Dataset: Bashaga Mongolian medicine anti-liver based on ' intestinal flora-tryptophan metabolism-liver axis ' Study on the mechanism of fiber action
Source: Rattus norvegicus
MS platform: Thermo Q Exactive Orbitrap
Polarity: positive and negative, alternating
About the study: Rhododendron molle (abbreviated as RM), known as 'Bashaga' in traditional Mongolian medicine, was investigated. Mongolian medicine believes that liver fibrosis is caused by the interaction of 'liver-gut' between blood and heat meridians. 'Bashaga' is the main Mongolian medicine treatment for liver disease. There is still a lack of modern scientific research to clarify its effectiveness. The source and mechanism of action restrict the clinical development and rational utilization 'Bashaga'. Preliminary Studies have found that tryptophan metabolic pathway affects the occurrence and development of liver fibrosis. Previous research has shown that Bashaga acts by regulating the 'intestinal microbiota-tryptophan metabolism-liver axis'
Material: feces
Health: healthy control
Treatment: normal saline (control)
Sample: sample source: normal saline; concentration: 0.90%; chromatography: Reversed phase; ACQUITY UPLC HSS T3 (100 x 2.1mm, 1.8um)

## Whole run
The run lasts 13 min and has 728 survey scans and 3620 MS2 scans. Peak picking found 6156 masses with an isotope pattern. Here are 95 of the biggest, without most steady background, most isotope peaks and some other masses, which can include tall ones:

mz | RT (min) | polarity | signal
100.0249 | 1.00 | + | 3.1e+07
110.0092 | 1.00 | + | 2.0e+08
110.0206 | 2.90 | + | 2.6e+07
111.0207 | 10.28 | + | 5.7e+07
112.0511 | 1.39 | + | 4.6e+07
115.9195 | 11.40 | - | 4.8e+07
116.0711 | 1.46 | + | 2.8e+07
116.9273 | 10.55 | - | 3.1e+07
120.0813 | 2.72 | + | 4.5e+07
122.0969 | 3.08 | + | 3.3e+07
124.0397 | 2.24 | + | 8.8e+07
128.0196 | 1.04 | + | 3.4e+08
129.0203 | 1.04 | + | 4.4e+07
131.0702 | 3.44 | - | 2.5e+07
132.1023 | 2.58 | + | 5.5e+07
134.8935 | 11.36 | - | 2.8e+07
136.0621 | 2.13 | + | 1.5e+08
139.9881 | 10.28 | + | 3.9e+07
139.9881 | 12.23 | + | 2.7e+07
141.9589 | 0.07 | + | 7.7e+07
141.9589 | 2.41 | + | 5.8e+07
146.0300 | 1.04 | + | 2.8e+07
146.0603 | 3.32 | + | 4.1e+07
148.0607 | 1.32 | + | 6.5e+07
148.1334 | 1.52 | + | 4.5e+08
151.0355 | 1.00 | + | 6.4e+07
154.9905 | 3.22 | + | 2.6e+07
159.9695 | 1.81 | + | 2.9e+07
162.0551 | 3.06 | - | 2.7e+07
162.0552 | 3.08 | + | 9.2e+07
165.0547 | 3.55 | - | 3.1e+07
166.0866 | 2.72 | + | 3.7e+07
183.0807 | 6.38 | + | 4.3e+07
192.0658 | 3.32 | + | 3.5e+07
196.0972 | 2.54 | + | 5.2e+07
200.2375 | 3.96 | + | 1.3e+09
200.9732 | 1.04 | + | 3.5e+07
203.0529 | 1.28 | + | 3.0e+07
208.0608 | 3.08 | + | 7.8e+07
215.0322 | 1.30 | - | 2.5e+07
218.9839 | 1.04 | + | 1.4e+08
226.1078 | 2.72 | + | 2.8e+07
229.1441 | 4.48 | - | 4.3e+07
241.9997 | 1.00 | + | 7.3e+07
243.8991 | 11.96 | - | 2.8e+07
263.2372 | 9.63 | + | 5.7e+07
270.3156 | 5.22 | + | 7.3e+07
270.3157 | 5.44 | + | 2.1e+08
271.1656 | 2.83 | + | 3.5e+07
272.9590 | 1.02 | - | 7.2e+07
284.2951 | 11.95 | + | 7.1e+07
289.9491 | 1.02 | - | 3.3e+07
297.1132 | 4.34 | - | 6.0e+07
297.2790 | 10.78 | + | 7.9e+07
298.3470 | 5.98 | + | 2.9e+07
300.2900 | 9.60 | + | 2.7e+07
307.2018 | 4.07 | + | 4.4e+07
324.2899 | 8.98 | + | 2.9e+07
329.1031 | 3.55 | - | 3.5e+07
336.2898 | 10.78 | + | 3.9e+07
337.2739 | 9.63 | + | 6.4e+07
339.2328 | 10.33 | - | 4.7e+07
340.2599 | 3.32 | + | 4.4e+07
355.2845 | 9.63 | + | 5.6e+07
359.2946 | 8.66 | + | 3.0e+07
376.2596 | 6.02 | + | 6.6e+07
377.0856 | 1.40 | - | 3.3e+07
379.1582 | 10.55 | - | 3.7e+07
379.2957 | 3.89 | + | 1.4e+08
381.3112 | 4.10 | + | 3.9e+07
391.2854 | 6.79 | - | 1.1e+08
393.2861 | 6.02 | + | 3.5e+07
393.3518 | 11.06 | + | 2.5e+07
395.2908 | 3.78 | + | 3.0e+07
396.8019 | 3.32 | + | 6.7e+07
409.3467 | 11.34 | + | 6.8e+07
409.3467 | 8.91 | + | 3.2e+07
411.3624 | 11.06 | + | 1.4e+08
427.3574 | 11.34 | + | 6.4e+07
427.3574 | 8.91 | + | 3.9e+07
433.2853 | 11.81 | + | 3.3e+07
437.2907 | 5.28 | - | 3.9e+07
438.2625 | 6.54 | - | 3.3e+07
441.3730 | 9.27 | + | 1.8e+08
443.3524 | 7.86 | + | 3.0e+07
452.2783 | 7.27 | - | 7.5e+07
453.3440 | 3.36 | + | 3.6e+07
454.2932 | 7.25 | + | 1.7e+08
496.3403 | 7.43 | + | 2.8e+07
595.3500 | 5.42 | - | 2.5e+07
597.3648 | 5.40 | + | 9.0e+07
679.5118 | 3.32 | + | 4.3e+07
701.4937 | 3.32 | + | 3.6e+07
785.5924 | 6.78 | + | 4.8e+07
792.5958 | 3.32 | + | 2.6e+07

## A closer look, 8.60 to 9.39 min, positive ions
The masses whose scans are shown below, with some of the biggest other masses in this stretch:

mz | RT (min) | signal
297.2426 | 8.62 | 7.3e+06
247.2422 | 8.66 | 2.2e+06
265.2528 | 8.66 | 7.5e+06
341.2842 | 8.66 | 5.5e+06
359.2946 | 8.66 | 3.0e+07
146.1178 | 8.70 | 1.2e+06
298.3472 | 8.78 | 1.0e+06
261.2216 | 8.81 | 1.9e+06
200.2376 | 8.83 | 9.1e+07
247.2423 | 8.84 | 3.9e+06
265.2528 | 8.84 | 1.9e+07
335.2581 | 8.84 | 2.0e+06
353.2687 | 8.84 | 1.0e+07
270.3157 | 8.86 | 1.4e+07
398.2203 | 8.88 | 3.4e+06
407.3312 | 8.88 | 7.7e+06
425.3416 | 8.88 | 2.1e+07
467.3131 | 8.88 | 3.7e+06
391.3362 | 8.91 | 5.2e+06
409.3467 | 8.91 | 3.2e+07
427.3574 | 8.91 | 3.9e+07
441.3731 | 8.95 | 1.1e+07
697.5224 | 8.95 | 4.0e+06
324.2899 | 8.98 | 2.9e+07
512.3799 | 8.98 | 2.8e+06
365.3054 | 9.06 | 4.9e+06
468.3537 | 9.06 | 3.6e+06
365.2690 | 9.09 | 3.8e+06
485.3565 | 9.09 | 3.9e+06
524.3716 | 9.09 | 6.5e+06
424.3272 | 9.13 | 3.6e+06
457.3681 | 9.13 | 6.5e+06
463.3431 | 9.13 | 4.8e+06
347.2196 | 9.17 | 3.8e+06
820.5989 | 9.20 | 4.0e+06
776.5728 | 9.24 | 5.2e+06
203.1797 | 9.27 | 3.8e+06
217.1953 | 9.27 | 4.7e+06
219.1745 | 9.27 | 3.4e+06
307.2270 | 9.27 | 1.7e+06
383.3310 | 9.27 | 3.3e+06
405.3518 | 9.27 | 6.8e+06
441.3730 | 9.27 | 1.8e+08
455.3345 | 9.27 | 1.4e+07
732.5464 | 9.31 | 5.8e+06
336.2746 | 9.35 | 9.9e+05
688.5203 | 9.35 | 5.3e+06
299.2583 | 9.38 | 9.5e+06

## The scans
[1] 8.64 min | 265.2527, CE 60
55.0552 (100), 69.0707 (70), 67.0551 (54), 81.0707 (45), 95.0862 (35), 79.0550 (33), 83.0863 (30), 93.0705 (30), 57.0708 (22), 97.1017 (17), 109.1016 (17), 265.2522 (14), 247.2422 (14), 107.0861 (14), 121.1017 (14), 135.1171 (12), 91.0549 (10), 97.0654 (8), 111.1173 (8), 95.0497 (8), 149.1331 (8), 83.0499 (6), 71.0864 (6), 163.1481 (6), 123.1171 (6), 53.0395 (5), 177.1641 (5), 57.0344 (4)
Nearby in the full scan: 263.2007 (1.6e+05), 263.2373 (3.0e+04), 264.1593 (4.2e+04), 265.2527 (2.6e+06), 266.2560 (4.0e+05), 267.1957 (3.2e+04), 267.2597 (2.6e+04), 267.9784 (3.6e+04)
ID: FA 18:1, C18H34O2, [M+H-H2O]+ (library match).
Peaks: 53.0395: C4H5+; 55.0552: C4H7+; 57.0344: C3H5O+; 57.0708: C4H9+; 67.0551: C5H7+; 69.0707: C5H9+; 71.0864: C5H11+; 79.0550: C6H7+; 81.0707: C6H9+; 83.0499: C5H7O+; 83.0863: C6H11+; 91.0549: C7H7+; 93.0705: C7H9+; 95.0862: C7H11+; 97.0654: C6H9O+; 97.1017: C7H13+; 107.0861: C8H11+; 109.1016: C8H13+; 111.1173: C8H15+; 121.1017: C9H13+; 123.1171: C9H15+; 135.1171: C10H15+; 149.1331: C11H17+; 163.1481: C12H19+; 177.1641: C13H21+ (loss of C5H12O); 265.2522: C18H33O+ precursor

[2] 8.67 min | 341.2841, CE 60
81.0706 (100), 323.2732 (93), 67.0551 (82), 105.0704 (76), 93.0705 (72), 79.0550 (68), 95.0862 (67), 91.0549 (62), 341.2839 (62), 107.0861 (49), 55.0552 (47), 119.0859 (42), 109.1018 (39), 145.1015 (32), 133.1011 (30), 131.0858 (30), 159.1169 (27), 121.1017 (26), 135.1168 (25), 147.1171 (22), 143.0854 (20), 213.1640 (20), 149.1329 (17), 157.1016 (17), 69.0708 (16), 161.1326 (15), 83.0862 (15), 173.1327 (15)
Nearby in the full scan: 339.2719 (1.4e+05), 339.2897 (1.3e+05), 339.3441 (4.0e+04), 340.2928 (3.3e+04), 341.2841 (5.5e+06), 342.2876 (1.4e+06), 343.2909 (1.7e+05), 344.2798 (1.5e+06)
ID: Composition C24H37O+; not identified further. Estimated probability 1.00.
Peaks: 55.0552: C4H7+; 67.0551: C5H7+; 69.0708: C5H9+; 79.0550: C6H7+; 81.0706: C6H9+; 83.0862: C6H11+; 91.0549: C7H7+; 93.0705: C7H9+; 95.0862: C7H11+; 105.0704: C8H9+; 107.0861: C8H11+; 109.1018: C8H13+; 119.0859: C9H11+; 121.1017: C9H13+; 131.0858: C10H11+; 133.1011: C10H13+; 135.1168: C10H15+; 143.0854: C11H11+; 145.1015: C11H13+; 147.1171: C11H15+; 149.1329: C11H17+; 157.1016: C12H13+; 159.1169: C12H15+; 161.1326: C12H17+; 173.1327: C13H17+; 213.1640: C16H21+; 341.2839: C24H37O+ precursor

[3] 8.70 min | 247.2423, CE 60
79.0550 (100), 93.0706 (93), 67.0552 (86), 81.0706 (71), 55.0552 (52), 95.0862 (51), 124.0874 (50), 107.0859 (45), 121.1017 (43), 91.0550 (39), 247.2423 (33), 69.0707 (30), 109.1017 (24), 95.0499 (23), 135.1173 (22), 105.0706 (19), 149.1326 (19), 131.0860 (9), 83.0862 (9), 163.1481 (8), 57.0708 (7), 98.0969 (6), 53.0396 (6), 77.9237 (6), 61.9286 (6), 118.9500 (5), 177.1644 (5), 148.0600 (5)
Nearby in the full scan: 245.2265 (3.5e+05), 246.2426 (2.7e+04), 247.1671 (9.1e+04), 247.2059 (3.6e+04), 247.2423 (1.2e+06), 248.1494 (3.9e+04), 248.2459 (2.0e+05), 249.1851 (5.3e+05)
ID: Comes out with scan 1, and together they fit one molecule, C18H34O2, as [M+H-H2O]+ there and [M+H-2H2O]+ here. The ion is then C18H31+.
Ranked candidates: octadeca-3,6,9,12-tetraene, CCC=CCC=CCC=CCC=CCCCCC as [M+H]+ 19%; octadeca-7,9,12-trien-6-ol, CCCCCC=CCC=CC=CC(O)CCCCC as [M+H-H2O]+ 7%; other 74%
Peaks: 53.0396: C4H5+; 55.0552: C4H7+; 57.0708: C4H9+; 67.0552: C5H7+; 69.0707: C5H9+; 79.0550: C6H7+; 81.0706: C6H9+; 83.0862: C6H11+; 91.0550: C7H7+; 93.0706: C7H9+; 95.0862: C7H11+; 105.0706: C8H9+; 107.0859: C8H11+; 109.1017: C8H13+; 121.1017: C9H13+; 135.1173: C10H15+; 149.1326: C11H17+ (loss of C7H14); 163.1481: C12H19+ (loss of C6H12); 177.1644: C13H21+ (loss of C5H10); 247.2423: C18H31+ precursor

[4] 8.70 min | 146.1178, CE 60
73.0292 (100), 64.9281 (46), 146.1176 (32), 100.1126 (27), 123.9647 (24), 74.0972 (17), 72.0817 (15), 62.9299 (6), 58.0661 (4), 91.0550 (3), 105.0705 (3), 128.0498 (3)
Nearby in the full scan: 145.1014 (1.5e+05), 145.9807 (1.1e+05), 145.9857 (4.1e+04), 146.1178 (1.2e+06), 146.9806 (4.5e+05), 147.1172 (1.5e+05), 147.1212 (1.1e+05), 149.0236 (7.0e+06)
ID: Composition C7H16NO2+; not identified further. Estimated probability 1.00.
Peaks: 72.0817: C4H10N+ (loss of C3H6O2); 73.0292: C3H5O2+ (loss of C4H11N); 74.0972: C4H12N+ (loss of C3H4O2); 100.1126: C6H14N+ (loss of CH2O2); 146.1176: C7H16NO2+ precursor

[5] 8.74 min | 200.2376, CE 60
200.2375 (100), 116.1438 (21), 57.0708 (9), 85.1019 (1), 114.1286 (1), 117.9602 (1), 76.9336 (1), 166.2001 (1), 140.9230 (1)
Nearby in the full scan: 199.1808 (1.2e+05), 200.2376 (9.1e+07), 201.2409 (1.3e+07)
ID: Composition C13H30N+; not identified further. Estimated probability 1.00. Class: Organonitrogen compounds.
Peaks: 57.0708: C4H9+; 85.1019: C6H13+; 116.1438: C7H18N+ (loss of C6H12); 200.2375: C13H30N+ precursor

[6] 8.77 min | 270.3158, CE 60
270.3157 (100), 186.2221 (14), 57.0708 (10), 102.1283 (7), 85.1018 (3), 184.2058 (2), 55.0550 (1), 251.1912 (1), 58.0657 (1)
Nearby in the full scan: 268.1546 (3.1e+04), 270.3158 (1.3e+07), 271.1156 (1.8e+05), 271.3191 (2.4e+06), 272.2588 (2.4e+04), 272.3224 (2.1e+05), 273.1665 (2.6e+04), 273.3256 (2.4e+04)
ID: Composition C18H40N+; not identified further. Estimated probability 1.00. Class: Organonitrogen compounds.
Peaks: 55.0550: C4H7+; 57.0708: C4H9+; 85.1018: C6H13+; 102.1283: C6H16N+; 186.2221: C12H28N+ (loss of C6H12); 270.3157: C18H40N+ precursor

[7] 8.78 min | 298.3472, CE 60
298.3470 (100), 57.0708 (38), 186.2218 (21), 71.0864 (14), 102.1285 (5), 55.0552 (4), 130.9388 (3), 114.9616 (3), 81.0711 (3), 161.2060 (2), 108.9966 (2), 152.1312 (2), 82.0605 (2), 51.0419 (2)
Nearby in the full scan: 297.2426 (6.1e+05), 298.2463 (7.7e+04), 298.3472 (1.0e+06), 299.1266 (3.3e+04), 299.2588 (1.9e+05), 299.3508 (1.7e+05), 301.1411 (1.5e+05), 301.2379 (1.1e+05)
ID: Composition C20H44N+; not identified further. Estimated probability 1.00.
Peaks: 55.0552: C4H7+; 57.0708: C4H9+; 71.0864: C5H11+; 102.1285: C6H16N+; 186.2218: C12H28N+; 298.3470: C20H44N+ precursor

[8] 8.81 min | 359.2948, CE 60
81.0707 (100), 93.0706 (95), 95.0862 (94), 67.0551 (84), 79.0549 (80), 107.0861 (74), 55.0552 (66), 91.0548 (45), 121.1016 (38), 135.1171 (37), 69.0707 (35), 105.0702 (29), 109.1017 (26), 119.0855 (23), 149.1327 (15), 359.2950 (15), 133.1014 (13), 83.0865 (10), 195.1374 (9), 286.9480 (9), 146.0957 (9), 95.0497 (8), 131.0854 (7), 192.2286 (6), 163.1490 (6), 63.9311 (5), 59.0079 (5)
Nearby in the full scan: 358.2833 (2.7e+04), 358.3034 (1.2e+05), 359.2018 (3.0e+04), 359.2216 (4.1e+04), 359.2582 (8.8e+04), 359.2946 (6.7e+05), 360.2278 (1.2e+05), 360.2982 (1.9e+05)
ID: Composition C24H39O2+; not identified further. Estimated probability 1.00.
Peaks: 55.0552: C4H7+; 67.0551: C5H7+; 69.0707: C5H9+; 79.0549: C6H7+; 81.0707: C6H9+; 83.0865: C6H11+; 91.0548: C7H7+; 93.0706: C7H9+; 95.0497: C6H7O+; 95.0862: C7H11+; 105.0702: C8H9+; 107.0861: C8H11+; 109.1017: C8H13+; 119.0855: C9H11+; 121.1016: C9H13+; 131.0854: C10H11+; 133.1014: C10H13+; 135.1171: C10H15+; 149.1327: C11H17+; 163.1490: C12H19+; 359.2950: C24H39O2+ precursor

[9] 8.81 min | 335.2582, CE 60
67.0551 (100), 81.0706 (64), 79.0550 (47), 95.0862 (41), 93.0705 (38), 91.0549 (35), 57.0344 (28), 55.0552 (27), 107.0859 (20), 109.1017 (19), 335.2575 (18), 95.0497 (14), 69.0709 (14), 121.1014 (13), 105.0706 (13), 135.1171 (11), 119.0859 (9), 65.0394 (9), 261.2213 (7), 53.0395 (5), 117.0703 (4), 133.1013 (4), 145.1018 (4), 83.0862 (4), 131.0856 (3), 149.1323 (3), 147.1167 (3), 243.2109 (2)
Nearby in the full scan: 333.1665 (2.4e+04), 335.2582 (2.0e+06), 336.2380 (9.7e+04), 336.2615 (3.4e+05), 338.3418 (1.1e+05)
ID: Composition C21H35O3+; not identified further. Estimated probability 1.00.
Peaks: 53.0395: C4H5+; 55.0552: C4H7+; 57.0344: C3H5O+; 65.0394: C5H5+; 67.0551: C5H7+; 69.0709: C5H9+; 79.0550: C6H7+; 81.0706: C6H9+; 91.0549: C7H7+; 93.0705: C7H9+; 95.0497: C6H7O+; 95.0862: C7H11+; 105.0706: C8H9+; 107.0859: C8H11+; 109.1017: C8H13+; 117.0703: C9H9+; 119.0859: C9H11+; 121.1014: C9H13+; 135.1171: C10H15+; 335.2575: C21H35O3+ precursor

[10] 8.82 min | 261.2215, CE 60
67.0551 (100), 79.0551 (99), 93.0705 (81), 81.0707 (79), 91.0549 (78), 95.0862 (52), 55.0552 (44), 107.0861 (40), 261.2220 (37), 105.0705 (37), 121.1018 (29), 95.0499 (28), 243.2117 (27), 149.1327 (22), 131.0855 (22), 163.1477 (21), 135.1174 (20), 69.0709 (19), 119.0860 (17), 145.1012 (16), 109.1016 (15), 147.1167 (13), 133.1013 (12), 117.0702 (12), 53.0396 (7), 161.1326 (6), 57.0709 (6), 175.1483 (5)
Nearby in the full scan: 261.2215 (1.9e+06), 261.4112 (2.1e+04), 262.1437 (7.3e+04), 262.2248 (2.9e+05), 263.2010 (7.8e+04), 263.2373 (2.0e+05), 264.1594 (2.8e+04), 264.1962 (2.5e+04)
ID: Composition C18H29O+; not identified further. Estimated probability 1.00.
Peaks: 53.0396: C4H5+; 55.0552: C4H7+; 57.0709: C4H9+; 67.0551: C5H7+; 69.0709: C5H9+; 79.0551: C6H7+; 81.0707: C6H9+; 91.0549: C7H7+; 93.0705: C7H9+; 95.0499: C6H7O+; 95.0862: C7H11+; 105.0705: C8H9+; 107.0861: C8H11+; 109.1016: C8H13+; 117.0702: C9H9+; 119.0860: C9H11+; 121.1018: C9H13+; 131.0855: C10H11+; 133.1013: C10H13+; 135.1174: C10H15+; 145.1012: C11H13+; 147.1167: C11H15+; 149.1327: C11H17+; 161.1326: C12H17+; 175.1483: C13H19+ (loss of C5H10O); 243.2117: C18H27+ (loss of H2O); 261.2220: C18H29O+ precursor

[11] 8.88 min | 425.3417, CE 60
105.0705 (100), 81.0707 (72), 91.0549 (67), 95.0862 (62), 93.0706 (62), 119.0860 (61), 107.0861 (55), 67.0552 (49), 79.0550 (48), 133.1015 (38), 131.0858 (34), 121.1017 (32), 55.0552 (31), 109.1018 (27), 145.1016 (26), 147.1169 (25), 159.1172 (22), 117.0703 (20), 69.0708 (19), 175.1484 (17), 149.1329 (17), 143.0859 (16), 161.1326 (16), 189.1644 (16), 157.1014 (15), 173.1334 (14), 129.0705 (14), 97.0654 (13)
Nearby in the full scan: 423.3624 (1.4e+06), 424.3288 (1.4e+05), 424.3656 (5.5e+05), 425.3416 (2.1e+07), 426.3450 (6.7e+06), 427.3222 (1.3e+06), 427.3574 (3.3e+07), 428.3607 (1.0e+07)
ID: Composition C29H45O2+; not identified further. Estimated probability 0.99.
Peaks: 55.0552: C4H7+; 67.0552: C5H7+; 69.0708: C5H9+; 79.0550: C6H7+; 81.0707: C6H9+; 91.0549: C7H7+; 93.0706: C7H9+; 95.0862: C7H11+; 97.0654: C6H9O+; 105.0705: C8H9+; 107.0861: C8H11+; 109.1018: C8H13+; 117.0703: C9H9+; 119.0860: C9H11+; 121.1017: C9H13+; 129.0705: C10H9+; 131.0858: C10H11+; 133.1015: C10H13+; 143.0859: C11H11+; 145.1016: C11H13+; 147.1169: C11H15+; 149.1329: C11H17+; 157.1014: C12H13+; 159.1172: C12H15+; 161.1326: C12H17+; 173.1334: C13H17+; 175.1484: C13H19+; 189.1644: C14H21+

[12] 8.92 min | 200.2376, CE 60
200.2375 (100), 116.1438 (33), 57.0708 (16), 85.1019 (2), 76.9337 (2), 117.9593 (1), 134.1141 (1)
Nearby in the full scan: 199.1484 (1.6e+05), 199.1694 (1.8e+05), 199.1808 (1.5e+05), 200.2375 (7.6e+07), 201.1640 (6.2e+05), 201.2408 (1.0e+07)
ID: Composition C13H30N+; not identified further. Estimated probability 1.00.
Peaks: 57.0708: C4H9+; 85.1019: C6H13+; 116.1438: C7H18N+ (loss of C6H12); 200.2375: C13H30N+ precursor

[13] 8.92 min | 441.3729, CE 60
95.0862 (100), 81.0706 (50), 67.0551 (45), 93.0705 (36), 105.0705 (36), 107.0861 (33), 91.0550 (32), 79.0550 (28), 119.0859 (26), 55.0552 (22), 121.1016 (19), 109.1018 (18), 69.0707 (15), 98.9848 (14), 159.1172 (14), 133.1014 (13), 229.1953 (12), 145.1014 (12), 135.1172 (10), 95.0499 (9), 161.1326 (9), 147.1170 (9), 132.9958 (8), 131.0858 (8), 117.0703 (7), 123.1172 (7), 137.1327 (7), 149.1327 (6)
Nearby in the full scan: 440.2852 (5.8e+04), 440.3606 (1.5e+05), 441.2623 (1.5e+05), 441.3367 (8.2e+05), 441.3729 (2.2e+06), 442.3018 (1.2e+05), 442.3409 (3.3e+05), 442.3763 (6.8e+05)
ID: Composition C30H49O2+; not identified further. Estimated probability 1.00. Class: Prenol lipids.
Peaks: 55.0552: C4H7+; 67.0551: C5H7+; 69.0707: C5H9+; 79.0550: C6H7+; 81.0706: C6H9+; 91.0550: C7H7+; 93.0705: C7H9+; 95.0499: C6H7O+; 95.0862: C7H11+; 105.0705: C8H9+; 107.0861: C8H11+; 109.1018: C8H13+; 117.0703: C9H9+; 119.0859: C9H11+; 121.1016: C9H13+; 123.1172: C9H15+; 131.0858: C10H11+; 133.1014: C10H13+; 135.1172: C10H15+; 137.1327: C10H17+; 145.1014: C11H13+; 147.1170: C11H15+; 149.1327: C11H17+; 159.1172: C12H15+; 161.1326: C12H17+

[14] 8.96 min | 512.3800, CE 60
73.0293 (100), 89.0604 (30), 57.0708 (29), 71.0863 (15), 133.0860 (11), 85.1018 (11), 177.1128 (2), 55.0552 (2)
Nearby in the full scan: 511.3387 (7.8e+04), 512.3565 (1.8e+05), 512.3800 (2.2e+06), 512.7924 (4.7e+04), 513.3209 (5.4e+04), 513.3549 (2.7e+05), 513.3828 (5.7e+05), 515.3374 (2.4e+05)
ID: C25H54NO9+; most likely C25H50O9 as [M+NH4]+. No structure assigned. Estimated probability 0.90. Class: Carboxylic acids and derivatives.
Ranked candidates for C25H50O9 [M+NH4]+: CCCCCCCCCCOCCOCCOCCOCCOCCOCCOCCOC=O (in silico) 16%; other 84%
Peaks: 57.0708: C4H9+; 71.0863: C5H11+; 73.0293: C3H5O2+; 85.1018: C6H13+; 89.0604: C4H9O2+; 133.0860: C6H13O3+

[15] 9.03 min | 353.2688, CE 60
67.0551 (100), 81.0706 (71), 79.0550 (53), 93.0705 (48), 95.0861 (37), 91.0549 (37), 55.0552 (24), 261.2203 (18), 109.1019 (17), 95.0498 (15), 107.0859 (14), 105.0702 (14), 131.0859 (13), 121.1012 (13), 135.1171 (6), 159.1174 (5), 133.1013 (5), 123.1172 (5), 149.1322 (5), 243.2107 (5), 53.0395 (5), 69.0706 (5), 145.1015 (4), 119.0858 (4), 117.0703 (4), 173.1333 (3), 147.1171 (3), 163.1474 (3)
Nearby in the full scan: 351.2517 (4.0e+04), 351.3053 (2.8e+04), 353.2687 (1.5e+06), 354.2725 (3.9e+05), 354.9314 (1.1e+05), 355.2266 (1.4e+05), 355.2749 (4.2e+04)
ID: Probably MG 18:3, C21H36O4, as [M+H]+. Estimated probability 0.77.
Peaks: 53.0395: C4H5+; 55.0552: C4H7+; 67.0551: C5H7+; 69.0706: C5H9+; 79.0550: C6H7+; 81.0706: C6H9+; 91.0549: C7H7+; 93.0705: C7H9+; 95.0498: C6H7O+; 95.0861: C7H11+; 105.0702: C8H9+; 107.0859: C8H11+; 109.1019: C8H13+; 121.1012: C9H13+; 123.1172: C9H15+; 131.0859: C10H11+; 133.1013: C10H13+; 135.1171: C10H15+; 145.1015: C11H13+; 159.1174: C12H15+

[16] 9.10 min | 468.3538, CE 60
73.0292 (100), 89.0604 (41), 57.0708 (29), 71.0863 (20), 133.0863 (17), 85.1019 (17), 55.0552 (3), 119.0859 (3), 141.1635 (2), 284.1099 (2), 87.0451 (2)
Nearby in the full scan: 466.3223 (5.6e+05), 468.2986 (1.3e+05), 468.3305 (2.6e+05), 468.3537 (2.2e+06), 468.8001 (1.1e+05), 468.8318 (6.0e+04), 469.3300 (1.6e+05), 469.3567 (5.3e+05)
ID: C23H50NO8+; most likely C23H46O8 as [M+NH4]+. No structure assigned. Estimated probability 0.79.
Ranked candidates for C23H46O8 [M+NH4]+: CCCCCCCCCCOCCOCCOCCOCCOCCOCCOC=O (in silico) 19%; other 81%
Peaks: 57.0708: C4H9+; 71.0863: C5H11+; 73.0292: C3H5O2+; 85.1019: C6H13+; 89.0604: C4H9O2+; 133.0863: C6H13O3+

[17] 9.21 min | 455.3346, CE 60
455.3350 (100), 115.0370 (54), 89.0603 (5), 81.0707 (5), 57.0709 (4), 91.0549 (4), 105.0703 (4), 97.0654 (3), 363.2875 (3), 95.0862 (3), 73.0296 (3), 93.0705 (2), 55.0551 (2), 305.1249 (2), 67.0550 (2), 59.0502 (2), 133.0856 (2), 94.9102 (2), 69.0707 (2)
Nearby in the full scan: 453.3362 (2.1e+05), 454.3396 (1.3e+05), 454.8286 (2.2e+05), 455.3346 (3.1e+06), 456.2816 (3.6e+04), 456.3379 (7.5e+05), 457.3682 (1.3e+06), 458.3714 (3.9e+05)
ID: C24H48NaO6+; most likely C24H48O6 as [M+Na]+. No structure assigned. Estimated probability 0.94.
Peaks: 55.0551: C4H7+; 57.0709: C4H9+; 59.0502: C3H7O+; 67.0550: C5H7+; 73.0296: C3H5O2+; 81.0707: C6H9+; 91.0549: C7H7+; 93.0705: C7H9+; 95.0862: C7H11+; 97.0654: C6H9O+; 105.0703: C8H9+; 115.0370: C3H8NaO3+; 455.3350: C24H48NaO6+ precursor

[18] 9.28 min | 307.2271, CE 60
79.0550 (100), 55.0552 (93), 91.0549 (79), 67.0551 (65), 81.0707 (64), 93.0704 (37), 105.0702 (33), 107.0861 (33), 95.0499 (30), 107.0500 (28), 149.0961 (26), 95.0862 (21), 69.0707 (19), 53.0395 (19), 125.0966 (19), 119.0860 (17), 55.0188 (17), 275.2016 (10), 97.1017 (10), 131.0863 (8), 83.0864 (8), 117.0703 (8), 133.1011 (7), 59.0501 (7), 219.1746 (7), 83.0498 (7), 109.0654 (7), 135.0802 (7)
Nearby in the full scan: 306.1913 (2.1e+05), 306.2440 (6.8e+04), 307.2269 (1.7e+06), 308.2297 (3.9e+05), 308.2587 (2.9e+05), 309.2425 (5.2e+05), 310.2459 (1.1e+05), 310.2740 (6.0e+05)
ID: Composition C19H31O3+; not identified further. Estimated probability 1.00.
Peaks: 53.0395: C4H5+; 55.0188: C3H3O+; 55.0552: C4H7+; 59.0501: C3H7O+; 67.0551: C5H7+; 69.0707: C5H9+; 79.0550: C6H7+; 81.0707: C6H9+; 83.0498: C5H7O+; 83.0864: C6H11+; 91.0549: C7H7+; 93.0704: C7H9+; 95.0499: C6H7O+; 95.0862: C7H11+; 97.1017: C7H13+; 105.0702: C8H9+; 107.0500: C7H7O+; 107.0861: C8H11+; 109.0654: C7H9O+; 117.0703: C9H9+; 119.0860: C9H11+; 125.0966: C8H13O+; 131.0863: C10H11+; 133.1011: C10H13+; 135.0802: C9H11O+; 149.0961: C10H13O+; 219.1746: C15H23O+ (loss of C4H8O2); 275.2016: C18H27O2+ (loss of CH4O)

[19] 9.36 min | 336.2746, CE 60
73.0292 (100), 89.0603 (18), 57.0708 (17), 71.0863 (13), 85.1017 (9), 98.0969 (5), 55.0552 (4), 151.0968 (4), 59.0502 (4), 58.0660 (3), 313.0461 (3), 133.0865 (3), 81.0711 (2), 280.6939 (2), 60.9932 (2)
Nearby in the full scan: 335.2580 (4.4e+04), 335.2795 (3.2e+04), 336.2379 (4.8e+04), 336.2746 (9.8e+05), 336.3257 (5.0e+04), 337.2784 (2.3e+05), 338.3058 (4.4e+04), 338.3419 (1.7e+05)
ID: C17H38NO5+; most likely C17H34O5 as [M+NH4]+. No structure assigned. Estimated probability 0.94.
Ranked candidates for C17H34O5 [M+NH4]+: CCCCCCCCCCOCCOCCOCCOC=O (in silico) 19%; other 81%
Peaks: 55.0552: C4H7+; 57.0708: C4H9+; 71.0863: C5H11+; 73.0292: C3H5O2+; 85.1017: C6H13+; 151.0968: C6H15O4+

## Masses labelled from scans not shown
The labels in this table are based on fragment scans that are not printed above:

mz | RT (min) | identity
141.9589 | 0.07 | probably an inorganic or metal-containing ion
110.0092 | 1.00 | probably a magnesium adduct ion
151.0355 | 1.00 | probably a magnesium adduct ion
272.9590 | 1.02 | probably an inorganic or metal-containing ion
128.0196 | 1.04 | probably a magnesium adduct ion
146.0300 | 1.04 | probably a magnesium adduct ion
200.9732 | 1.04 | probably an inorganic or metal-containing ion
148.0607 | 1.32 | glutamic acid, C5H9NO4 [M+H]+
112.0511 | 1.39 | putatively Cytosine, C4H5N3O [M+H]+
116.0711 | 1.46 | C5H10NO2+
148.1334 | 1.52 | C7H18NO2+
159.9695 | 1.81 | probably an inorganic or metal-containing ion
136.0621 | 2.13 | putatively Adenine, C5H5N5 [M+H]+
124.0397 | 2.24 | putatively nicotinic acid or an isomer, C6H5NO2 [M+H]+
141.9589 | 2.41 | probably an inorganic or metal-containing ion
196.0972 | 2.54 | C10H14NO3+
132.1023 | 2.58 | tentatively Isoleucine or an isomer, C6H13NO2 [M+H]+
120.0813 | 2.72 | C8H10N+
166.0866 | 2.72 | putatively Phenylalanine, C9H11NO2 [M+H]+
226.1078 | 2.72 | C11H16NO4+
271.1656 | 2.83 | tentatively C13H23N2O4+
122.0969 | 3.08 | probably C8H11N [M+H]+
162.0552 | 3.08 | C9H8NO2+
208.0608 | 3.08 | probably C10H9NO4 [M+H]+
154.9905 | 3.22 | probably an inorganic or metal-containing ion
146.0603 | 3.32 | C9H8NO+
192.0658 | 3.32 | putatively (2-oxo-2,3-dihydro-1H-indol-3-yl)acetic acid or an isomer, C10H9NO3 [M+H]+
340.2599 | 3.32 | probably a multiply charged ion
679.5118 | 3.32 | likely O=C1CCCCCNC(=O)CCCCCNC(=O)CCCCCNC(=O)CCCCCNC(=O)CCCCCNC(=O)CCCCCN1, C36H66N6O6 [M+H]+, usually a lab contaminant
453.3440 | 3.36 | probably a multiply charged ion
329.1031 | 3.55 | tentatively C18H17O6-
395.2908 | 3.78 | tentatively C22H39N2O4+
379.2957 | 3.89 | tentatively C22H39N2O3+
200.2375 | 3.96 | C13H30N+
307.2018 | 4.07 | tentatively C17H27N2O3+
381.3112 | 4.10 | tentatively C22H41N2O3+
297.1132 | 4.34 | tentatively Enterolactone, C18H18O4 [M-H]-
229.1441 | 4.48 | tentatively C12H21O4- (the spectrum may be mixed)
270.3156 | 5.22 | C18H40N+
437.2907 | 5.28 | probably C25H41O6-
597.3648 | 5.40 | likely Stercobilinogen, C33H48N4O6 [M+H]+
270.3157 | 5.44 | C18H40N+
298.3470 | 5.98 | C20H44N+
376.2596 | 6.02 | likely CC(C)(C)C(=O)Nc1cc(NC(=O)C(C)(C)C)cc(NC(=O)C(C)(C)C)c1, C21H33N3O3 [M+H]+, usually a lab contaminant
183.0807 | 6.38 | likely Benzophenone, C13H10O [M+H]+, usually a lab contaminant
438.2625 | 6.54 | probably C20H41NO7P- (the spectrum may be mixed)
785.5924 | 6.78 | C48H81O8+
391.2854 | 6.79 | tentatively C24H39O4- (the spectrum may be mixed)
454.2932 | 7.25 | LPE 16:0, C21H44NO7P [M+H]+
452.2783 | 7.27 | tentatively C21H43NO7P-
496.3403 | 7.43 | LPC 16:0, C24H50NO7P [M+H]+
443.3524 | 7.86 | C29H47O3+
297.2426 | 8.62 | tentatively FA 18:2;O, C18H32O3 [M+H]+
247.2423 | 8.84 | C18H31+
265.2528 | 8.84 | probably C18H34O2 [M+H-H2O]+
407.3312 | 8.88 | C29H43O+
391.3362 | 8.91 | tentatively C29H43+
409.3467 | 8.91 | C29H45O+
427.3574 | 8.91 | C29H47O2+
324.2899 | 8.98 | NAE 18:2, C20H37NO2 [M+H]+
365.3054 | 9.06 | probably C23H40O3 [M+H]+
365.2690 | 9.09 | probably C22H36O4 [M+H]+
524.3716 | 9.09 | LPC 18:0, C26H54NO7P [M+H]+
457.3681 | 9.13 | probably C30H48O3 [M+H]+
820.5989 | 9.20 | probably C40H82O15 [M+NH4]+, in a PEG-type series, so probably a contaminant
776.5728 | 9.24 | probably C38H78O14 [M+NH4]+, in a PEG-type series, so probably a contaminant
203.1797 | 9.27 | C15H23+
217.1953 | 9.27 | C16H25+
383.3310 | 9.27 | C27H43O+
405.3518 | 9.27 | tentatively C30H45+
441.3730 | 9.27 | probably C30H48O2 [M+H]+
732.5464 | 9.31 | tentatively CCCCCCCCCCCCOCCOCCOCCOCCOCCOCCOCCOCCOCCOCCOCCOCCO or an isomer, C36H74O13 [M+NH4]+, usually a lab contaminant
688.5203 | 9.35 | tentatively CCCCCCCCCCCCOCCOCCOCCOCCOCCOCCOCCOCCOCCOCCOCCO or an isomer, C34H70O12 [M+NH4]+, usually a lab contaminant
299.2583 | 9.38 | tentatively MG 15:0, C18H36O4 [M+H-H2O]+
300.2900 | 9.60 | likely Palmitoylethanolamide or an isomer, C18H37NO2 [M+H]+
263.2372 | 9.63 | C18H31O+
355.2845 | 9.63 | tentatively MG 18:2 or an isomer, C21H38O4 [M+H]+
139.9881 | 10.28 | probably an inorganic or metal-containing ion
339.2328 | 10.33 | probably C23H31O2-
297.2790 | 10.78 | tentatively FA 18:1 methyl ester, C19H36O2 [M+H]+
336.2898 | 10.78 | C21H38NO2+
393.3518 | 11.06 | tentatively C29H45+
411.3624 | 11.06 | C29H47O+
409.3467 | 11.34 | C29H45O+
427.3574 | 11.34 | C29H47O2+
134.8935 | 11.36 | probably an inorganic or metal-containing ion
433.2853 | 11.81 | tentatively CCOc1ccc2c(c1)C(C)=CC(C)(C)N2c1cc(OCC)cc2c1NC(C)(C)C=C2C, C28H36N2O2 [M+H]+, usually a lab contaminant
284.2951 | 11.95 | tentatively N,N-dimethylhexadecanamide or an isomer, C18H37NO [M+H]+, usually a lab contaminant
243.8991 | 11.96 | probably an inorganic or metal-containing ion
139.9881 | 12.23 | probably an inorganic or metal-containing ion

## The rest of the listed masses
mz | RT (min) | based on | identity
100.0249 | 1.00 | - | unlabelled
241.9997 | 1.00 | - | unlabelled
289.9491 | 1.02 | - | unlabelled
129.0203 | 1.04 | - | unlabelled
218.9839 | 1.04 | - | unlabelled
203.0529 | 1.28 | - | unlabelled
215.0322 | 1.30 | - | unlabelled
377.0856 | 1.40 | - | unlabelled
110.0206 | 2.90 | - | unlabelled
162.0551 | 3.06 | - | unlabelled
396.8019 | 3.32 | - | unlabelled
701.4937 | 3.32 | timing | probably [M+Na]+ of the molecule that gives 679.5118 (C36H66N6O6), usually a lab contaminant
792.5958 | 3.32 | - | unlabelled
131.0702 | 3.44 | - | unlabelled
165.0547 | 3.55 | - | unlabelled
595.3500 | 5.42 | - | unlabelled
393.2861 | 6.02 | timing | probably [M+NH4]+ of the molecule that gives 376.2596 (C21H33N3O3), usually a lab contaminant
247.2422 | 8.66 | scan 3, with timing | probably [M+H-2H2O]+ of the molecule that gives 265.2528 (putatively FA 18:1)
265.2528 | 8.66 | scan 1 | putatively FA 18:1, C18H34O2 [M+H-H2O]+
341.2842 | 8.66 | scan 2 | C24H37O+
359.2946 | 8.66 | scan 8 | C24H39O2+
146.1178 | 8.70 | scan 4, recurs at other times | C7H16NO2+ (perhaps background, or a peak's tail)
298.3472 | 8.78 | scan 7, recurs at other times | C20H44N+ (perhaps background, or a peak's tail)
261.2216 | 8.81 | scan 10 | C18H29O+
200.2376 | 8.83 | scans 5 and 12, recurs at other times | C13H30N+ (perhaps background, or a peak's tail)
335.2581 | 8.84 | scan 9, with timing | probably [M+H-H2O]+ of the molecule that gives 353.2687 (likely MG 18:3)
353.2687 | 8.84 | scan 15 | likely MG 18:3, C21H36O4 [M+H]+
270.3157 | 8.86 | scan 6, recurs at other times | C18H40N+ (perhaps background, or a peak's tail)
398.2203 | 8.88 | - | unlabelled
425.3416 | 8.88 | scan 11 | C29H45O2+
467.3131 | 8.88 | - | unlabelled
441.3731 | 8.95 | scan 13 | C30H49O2+
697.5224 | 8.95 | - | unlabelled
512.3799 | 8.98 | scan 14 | probably C25H50O9 [M+NH4]+, in a PEG-type series, so probably a contaminant
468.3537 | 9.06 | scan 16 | probably C23H46O8 [M+NH4]+, in a PEG-type series, so probably a contaminant
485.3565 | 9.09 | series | likely an ethoxylated polymer, one of a series with steps of C2H4O
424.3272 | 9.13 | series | likely an ethoxylated polymer, one of a series with steps of C2H4O
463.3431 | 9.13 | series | likely an ethoxylated polymer, one of a series with steps of C2H4O
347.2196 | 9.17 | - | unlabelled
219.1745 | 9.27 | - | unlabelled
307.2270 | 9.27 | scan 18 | C19H31O3+
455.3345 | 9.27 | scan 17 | probably C24H48O6 [M+Na]+
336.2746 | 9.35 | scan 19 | probably C17H34O5 [M+NH4]+
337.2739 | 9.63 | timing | probably [M+H-H2O]+ of the molecule that gives 355.2845 (tentatively MG 18:2 or an isomer)
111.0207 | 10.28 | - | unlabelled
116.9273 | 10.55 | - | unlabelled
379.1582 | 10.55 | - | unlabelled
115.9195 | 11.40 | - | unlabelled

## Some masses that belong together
- At 3.32 min, 2 masses probably come from one molecule, likely O=C1CCCCCNC(=O)CCCCCNC(=O)CCCCCNC(=O)CCCCCNC(=O)CCCCCNC(=O)CCCCCN1 (C36H66N6O6), usually a lab contaminant: 679.5118 [M+H]+ and 701.4937 [M+Na]+.
- At 6.02 min, 2 masses probably come from one molecule, likely CC(C)(C)C(=O)Nc1cc(NC(=O)C(C)(C)C)cc(NC(=O)C(C)(C)C)c1 (C21H33N3O3), usually a lab contaminant: 376.2596 [M+H]+ and 393.2861 [M+NH4]+.
- At 8.66 min, 2 masses probably come from one molecule, putatively FA 18:1 (C18H34O2): 265.2528 [M+H-H2O]+ and 247.2422 [M+H-2H2O]+.
- At 8.84 min, 2 masses probably come from one molecule, likely MG 18:3 (C21H36O4): 353.2687 [M+H]+ and 335.2581 [M+H-H2O]+.
- At 9.63 min, 2 masses probably come from one molecule, tentatively MG 18:2 or an isomer (C21H38O4): 355.2845 [M+H]+ and 337.2739 [M+H-H2O]+.